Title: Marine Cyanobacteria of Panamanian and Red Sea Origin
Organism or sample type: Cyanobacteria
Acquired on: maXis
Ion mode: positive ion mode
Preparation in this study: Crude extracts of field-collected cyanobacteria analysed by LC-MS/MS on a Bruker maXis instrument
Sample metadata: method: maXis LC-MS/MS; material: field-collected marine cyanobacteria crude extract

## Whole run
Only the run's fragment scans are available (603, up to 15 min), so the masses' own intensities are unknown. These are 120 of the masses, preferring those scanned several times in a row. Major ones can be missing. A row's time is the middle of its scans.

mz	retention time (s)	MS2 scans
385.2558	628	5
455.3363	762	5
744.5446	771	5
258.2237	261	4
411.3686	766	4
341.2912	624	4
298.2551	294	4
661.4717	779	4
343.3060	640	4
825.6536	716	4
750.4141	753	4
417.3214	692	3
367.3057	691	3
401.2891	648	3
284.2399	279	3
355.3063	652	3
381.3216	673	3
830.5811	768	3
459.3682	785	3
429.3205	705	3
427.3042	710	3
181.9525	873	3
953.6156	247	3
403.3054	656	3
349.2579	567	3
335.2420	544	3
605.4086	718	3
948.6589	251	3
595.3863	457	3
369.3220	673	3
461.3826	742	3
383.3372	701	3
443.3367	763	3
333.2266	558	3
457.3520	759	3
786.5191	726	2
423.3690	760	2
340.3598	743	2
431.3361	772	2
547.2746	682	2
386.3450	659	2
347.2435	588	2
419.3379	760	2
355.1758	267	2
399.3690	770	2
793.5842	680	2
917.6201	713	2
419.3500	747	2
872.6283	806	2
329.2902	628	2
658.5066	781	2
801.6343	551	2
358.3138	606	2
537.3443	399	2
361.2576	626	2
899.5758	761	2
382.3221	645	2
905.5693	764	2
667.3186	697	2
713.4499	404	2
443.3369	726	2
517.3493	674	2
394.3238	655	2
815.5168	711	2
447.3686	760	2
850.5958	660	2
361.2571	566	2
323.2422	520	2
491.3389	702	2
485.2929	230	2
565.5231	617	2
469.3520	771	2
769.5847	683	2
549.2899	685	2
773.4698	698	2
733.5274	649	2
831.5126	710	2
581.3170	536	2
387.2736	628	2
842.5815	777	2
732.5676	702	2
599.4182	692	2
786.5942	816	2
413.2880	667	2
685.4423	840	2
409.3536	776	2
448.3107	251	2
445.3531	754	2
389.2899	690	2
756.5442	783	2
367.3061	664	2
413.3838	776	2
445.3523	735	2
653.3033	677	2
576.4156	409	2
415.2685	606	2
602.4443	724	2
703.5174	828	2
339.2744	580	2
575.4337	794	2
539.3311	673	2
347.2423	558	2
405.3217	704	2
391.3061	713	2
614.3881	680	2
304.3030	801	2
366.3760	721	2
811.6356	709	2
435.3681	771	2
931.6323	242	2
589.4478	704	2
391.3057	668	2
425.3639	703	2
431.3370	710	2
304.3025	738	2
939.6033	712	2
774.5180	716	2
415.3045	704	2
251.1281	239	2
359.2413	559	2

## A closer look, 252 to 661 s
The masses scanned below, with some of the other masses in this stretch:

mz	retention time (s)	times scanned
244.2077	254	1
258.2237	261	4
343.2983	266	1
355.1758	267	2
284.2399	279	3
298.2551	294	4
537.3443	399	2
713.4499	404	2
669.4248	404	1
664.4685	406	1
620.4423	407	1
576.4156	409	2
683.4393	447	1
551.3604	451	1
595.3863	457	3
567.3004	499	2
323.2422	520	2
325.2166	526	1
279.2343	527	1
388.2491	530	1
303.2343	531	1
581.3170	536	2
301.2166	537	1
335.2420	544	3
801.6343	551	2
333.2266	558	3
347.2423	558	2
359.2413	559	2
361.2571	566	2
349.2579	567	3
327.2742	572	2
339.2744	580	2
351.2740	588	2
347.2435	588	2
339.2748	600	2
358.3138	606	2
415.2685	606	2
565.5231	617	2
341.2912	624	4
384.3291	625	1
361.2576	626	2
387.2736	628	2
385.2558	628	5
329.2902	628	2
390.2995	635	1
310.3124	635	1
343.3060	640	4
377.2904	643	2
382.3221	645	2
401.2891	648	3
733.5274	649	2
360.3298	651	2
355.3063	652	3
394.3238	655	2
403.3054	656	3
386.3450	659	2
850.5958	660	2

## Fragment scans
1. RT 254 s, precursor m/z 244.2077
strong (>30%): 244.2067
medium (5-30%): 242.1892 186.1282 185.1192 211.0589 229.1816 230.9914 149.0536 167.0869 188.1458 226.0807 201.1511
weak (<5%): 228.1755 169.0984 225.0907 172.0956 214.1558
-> Tentative composition C17H26N+. A better scan would help confirm this.

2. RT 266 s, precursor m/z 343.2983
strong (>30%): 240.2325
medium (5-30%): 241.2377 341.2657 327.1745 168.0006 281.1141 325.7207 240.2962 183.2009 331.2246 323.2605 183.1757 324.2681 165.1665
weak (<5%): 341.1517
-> The ion is C19H39N2O3+. Likely class: Carboxylic acids and derivatives. A better scan would help confirm this.
Fragment ions:
  183.1757 = C12H23O+
  240.2325 = C15H30NO+

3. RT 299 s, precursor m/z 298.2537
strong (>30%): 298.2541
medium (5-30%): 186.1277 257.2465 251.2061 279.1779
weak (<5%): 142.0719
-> Tentative composition C21H32N+.

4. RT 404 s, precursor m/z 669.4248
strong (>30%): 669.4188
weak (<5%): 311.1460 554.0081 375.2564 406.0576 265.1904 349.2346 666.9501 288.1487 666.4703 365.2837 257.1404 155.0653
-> Likely formula C34H62O11 ([M+Na]+, ion C34H62NaO11+). This ion alone may not settle the call.
Fragment ions:
  257.1404 = C13H21O5+
  669.4188 = precursor

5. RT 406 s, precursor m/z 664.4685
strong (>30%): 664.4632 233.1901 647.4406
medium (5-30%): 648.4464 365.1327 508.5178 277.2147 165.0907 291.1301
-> Comes out with scan 4, and the two masses fit one molecule, C34H62O11, as [M+Na]+ there and [M+NH4]+ here. That would make the ion C34H66NO11+.
Fragment ions:
  165.0907 = C10H13O2+
  233.1901 = C16H25O+
  277.2147 = C18H29O2+
  647.4406 = C34H63O11+ loss of NH3
  664.4632 = precursor

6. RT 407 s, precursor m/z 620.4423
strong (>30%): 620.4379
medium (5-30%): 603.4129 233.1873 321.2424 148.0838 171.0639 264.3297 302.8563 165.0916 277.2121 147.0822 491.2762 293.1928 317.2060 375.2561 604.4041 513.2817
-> The ion is C32H62NO10+. Likely class: Benzene and substituted derivatives. A better scan would help confirm this.
Fragment ions:
  147.0822 = C10H11O+
  165.0916 = C10H13O2+
  171.0639 = C8H11O4+
  233.1873 = C16H25O+
  321.2424 = C20H33O3+
  603.4129 = C32H59O10+ loss of NH3
  604.4041 = C31H58NO10+ loss of CH4
  620.4379 = precursor

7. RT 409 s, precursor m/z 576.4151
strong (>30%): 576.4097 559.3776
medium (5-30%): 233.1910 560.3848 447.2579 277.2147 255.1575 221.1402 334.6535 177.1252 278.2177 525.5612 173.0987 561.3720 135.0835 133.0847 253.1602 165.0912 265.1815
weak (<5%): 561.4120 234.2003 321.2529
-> The ion is C30H58NO9+. Likely class: Benzene and substituted derivatives. A better scan would help confirm this.
Fragment ions:
  133.0847 = C6H13O3+
  165.0912 = C10H13O2+
  221.1402 = C10H21O5+
  233.1910 = C16H25O+
  253.1602 = C18H21O+
  255.1575 = C14H23O4+
  265.1815 = C16H25O3+
  277.2147 = C18H29O2+
  447.2579 = C22H39O9+
  559.3776 = C30H55O9+ loss of NH3
  560.3848 = C29H54NO9+ loss of CH4
  576.4097 = precursor

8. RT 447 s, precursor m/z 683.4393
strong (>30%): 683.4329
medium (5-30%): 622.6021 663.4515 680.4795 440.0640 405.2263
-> Tentative composition C35H64NaO11+. This ion alone may not settle the call.

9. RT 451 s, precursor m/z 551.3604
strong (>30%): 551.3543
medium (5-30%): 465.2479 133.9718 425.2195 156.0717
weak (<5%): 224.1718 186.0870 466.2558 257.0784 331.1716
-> Tentative composition C31H51O8+. A better scan would help confirm this.
Fragment ions:
  257.0784 = C15H13O4+
  331.1716 = C16H27O7+
  425.2195 = C22H33O8+
  465.2479 = C25H37O8+ loss of C6H14
  551.3543 = precursor

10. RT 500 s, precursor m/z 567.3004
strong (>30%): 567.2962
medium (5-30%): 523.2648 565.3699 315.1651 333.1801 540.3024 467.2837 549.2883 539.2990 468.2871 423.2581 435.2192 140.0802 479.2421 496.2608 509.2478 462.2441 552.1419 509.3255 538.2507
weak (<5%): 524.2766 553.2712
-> Tentative composition C34H39N4O4+. A better scan would help confirm this.
Fragment ions:
  140.0802 = C6H10N3O+
  333.1801 = C18H25N2O4+
  435.2192 = C28H27N4O+
  467.2837 = C30H35N4O+
  468.2871 = C32H38NO2+ loss of C2HN3O2
  479.2421 = C30H31N4O2+ loss of C4H8O2
  496.2608 = C31H34N3O3+ loss of C3H5NO
  509.2478 = C32H33N2O4+ loss of C2H6N2
  539.2990 = C33H39N4O3+ loss of CO
  549.2883 = C34H37N4O3+ loss of H2O
  567.2962 = precursor

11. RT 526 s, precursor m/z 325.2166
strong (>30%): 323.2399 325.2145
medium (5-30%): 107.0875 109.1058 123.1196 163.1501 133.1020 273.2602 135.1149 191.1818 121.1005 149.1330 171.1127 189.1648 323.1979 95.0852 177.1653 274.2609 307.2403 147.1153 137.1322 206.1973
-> Tentative composition C20H30NaO2+. This ion alone may not settle the call.

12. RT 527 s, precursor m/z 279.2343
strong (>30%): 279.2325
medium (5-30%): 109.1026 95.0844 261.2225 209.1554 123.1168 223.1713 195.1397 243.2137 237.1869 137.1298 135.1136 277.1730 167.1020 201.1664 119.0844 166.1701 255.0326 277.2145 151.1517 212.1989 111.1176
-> Tentative composition C18H31O2+.
Fragment ions:
  95.0844 = C7H11+
  109.1026 = C8H13+
  111.1176 = C8H15+
  119.0844 = C9H11+
  123.1168 = C9H15+
  195.1397 = C12H19O2+ loss of C6H12
  209.1554 = C13H21O2+ loss of C5H10
  223.1713 = C14H23O2+ loss of C4H8
  237.1869 = C15H25O2+ loss of C3H6
  243.2137 = C18H27+ loss of 2 H2O
  261.2225 = C18H29O+ loss of H2O
  279.2325 = precursor

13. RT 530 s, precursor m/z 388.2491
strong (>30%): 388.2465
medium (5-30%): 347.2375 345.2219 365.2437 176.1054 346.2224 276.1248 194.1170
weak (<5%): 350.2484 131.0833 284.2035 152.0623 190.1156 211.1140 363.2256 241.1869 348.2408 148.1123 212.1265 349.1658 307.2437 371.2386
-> Tentative composition C21H35NNaO4+. This ion alone may not settle the call.

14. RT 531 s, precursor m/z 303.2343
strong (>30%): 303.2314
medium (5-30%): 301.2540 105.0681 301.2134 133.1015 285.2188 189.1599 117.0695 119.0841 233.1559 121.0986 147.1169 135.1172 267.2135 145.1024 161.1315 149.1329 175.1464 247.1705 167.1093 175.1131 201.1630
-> The ion is C20H31O2+.
Fragment ions:
  105.0681 = C8H9+
  117.0695 = C9H9+
  119.0841 = C9H11+
  133.1015 = C10H13+
  135.1172 = C10H15+
  145.1024 = C11H13+
  147.1169 = C11H15+
  149.1329 = C11H17+
  161.1315 = C12H17+
  175.1131 = C12H15O+
  175.1464 = C13H19+
  201.1630 = C15H21+
  233.1559 = C15H21O2+ loss of C5H10
  247.1705 = C16H23O2+ loss of C4H8
  267.2135 = C20H27+ loss of 2 H2O
  285.2188 = C20H29O+ loss of H2O
  303.2314 = precursor

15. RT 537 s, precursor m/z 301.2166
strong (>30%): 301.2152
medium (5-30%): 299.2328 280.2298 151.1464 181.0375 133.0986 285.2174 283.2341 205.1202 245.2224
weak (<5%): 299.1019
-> The ion is C18H30NaO2+. This ion alone may not settle the call.

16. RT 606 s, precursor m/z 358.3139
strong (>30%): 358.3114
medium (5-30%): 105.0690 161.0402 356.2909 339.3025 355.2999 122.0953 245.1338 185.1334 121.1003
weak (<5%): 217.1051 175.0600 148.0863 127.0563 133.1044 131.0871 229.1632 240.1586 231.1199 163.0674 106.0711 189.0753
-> Tentative composition C24H40NO+. A better scan would help confirm this.

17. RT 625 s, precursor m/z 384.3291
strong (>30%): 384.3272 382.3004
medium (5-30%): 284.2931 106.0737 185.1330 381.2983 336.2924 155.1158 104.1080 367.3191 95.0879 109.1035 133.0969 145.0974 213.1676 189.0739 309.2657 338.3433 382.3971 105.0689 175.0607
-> Tentative composition C26H42NO+. A better scan would help confirm this.

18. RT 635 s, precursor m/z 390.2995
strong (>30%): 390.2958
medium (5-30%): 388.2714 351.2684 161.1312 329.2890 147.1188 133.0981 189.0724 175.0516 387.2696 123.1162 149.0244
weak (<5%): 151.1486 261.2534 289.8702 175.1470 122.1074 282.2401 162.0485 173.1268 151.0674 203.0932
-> Tentative composition C24H40NO3+.

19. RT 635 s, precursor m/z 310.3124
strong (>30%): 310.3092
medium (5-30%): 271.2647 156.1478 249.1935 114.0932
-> Tentative composition C20H40NO+. A better scan would help confirm this.

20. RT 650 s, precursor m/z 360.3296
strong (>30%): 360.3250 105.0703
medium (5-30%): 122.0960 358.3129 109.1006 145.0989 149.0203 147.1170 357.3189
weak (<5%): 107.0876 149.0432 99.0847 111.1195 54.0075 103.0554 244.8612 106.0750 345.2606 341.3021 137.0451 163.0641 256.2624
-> Likely formula C24H41NO ([M+H]+, ion C24H42NO+).
Chance of each structure for C24H41NO [M+H]+:
  C16 0 N-Acyl 2-phenylethylamine, CCCCCCCCCCCCCCCC(=O)NCCc1ccccc1: 0.31
  N-[(4-methylphenyl)methyl]hexadecanamide, CCCCCCCCCCCCCCCC(=O)NCc1ccc(C)cc1: 0.05
  other: 0.64
Fragment ions:
  103.0554 = C8H7+
  105.0703 = C8H9+
  109.1006 = C8H13+
  122.0960 = C8H12N+
  147.1170 = C11H15+
  256.2624 = C16H34NO+
  360.3250 = precursor

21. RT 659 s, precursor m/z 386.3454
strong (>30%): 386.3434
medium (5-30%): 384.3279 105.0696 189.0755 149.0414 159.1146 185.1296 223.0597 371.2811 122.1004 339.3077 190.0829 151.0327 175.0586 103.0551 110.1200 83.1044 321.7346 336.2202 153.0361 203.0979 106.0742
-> Tentative composition C26H44NO+. A better scan would help confirm this.

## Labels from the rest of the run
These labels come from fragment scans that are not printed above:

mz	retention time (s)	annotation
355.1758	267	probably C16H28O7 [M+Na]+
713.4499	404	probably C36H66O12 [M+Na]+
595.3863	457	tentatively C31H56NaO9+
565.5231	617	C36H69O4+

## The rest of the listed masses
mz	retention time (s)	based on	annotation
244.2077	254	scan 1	tentatively C17H26N+
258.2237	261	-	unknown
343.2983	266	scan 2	probably C19H39N2O3+
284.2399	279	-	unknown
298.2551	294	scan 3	tentatively C21H32N+
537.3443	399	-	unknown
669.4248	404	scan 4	probably C34H62O11 [M+Na]+
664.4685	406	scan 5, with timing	probably [M+NH4]+ of the molecule that gives 669.4248 (C34H62O11)
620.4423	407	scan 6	probably C32H62NO10+
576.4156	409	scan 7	probably C30H58NO9+
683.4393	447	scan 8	tentatively C35H64NaO11+
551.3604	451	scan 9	tentatively C31H51O8+
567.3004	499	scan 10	tentatively C34H39N4O4+
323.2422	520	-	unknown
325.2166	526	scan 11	tentatively C20H30NaO2+
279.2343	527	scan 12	tentatively C18H31O2+
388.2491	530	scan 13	tentatively C21H35NNaO4+
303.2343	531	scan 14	C20H31O2+
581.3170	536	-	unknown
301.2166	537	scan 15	probably C18H30NaO2+
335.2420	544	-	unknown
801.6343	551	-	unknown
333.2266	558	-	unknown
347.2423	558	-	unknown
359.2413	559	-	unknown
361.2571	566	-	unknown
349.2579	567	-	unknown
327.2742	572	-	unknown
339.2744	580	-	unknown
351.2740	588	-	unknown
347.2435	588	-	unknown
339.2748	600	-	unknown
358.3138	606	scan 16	tentatively C24H40NO+
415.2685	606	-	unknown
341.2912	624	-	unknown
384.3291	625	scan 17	tentatively C26H42NO+
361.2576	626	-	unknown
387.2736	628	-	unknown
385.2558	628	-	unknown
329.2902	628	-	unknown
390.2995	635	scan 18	tentatively C24H40NO3+
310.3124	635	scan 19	tentatively C20H40NO+
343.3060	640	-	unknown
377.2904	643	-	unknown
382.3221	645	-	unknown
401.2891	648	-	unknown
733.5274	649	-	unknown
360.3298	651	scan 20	probably C24H41NO [M+H]+
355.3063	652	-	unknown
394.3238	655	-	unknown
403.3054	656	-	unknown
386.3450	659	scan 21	tentatively C26H44NO+
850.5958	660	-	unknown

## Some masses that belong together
- At 404 s, 2 masses probably come from one molecule, C34H62O11: 669.4248 [M+Na]+ and 664.4685 [M+NH4]+.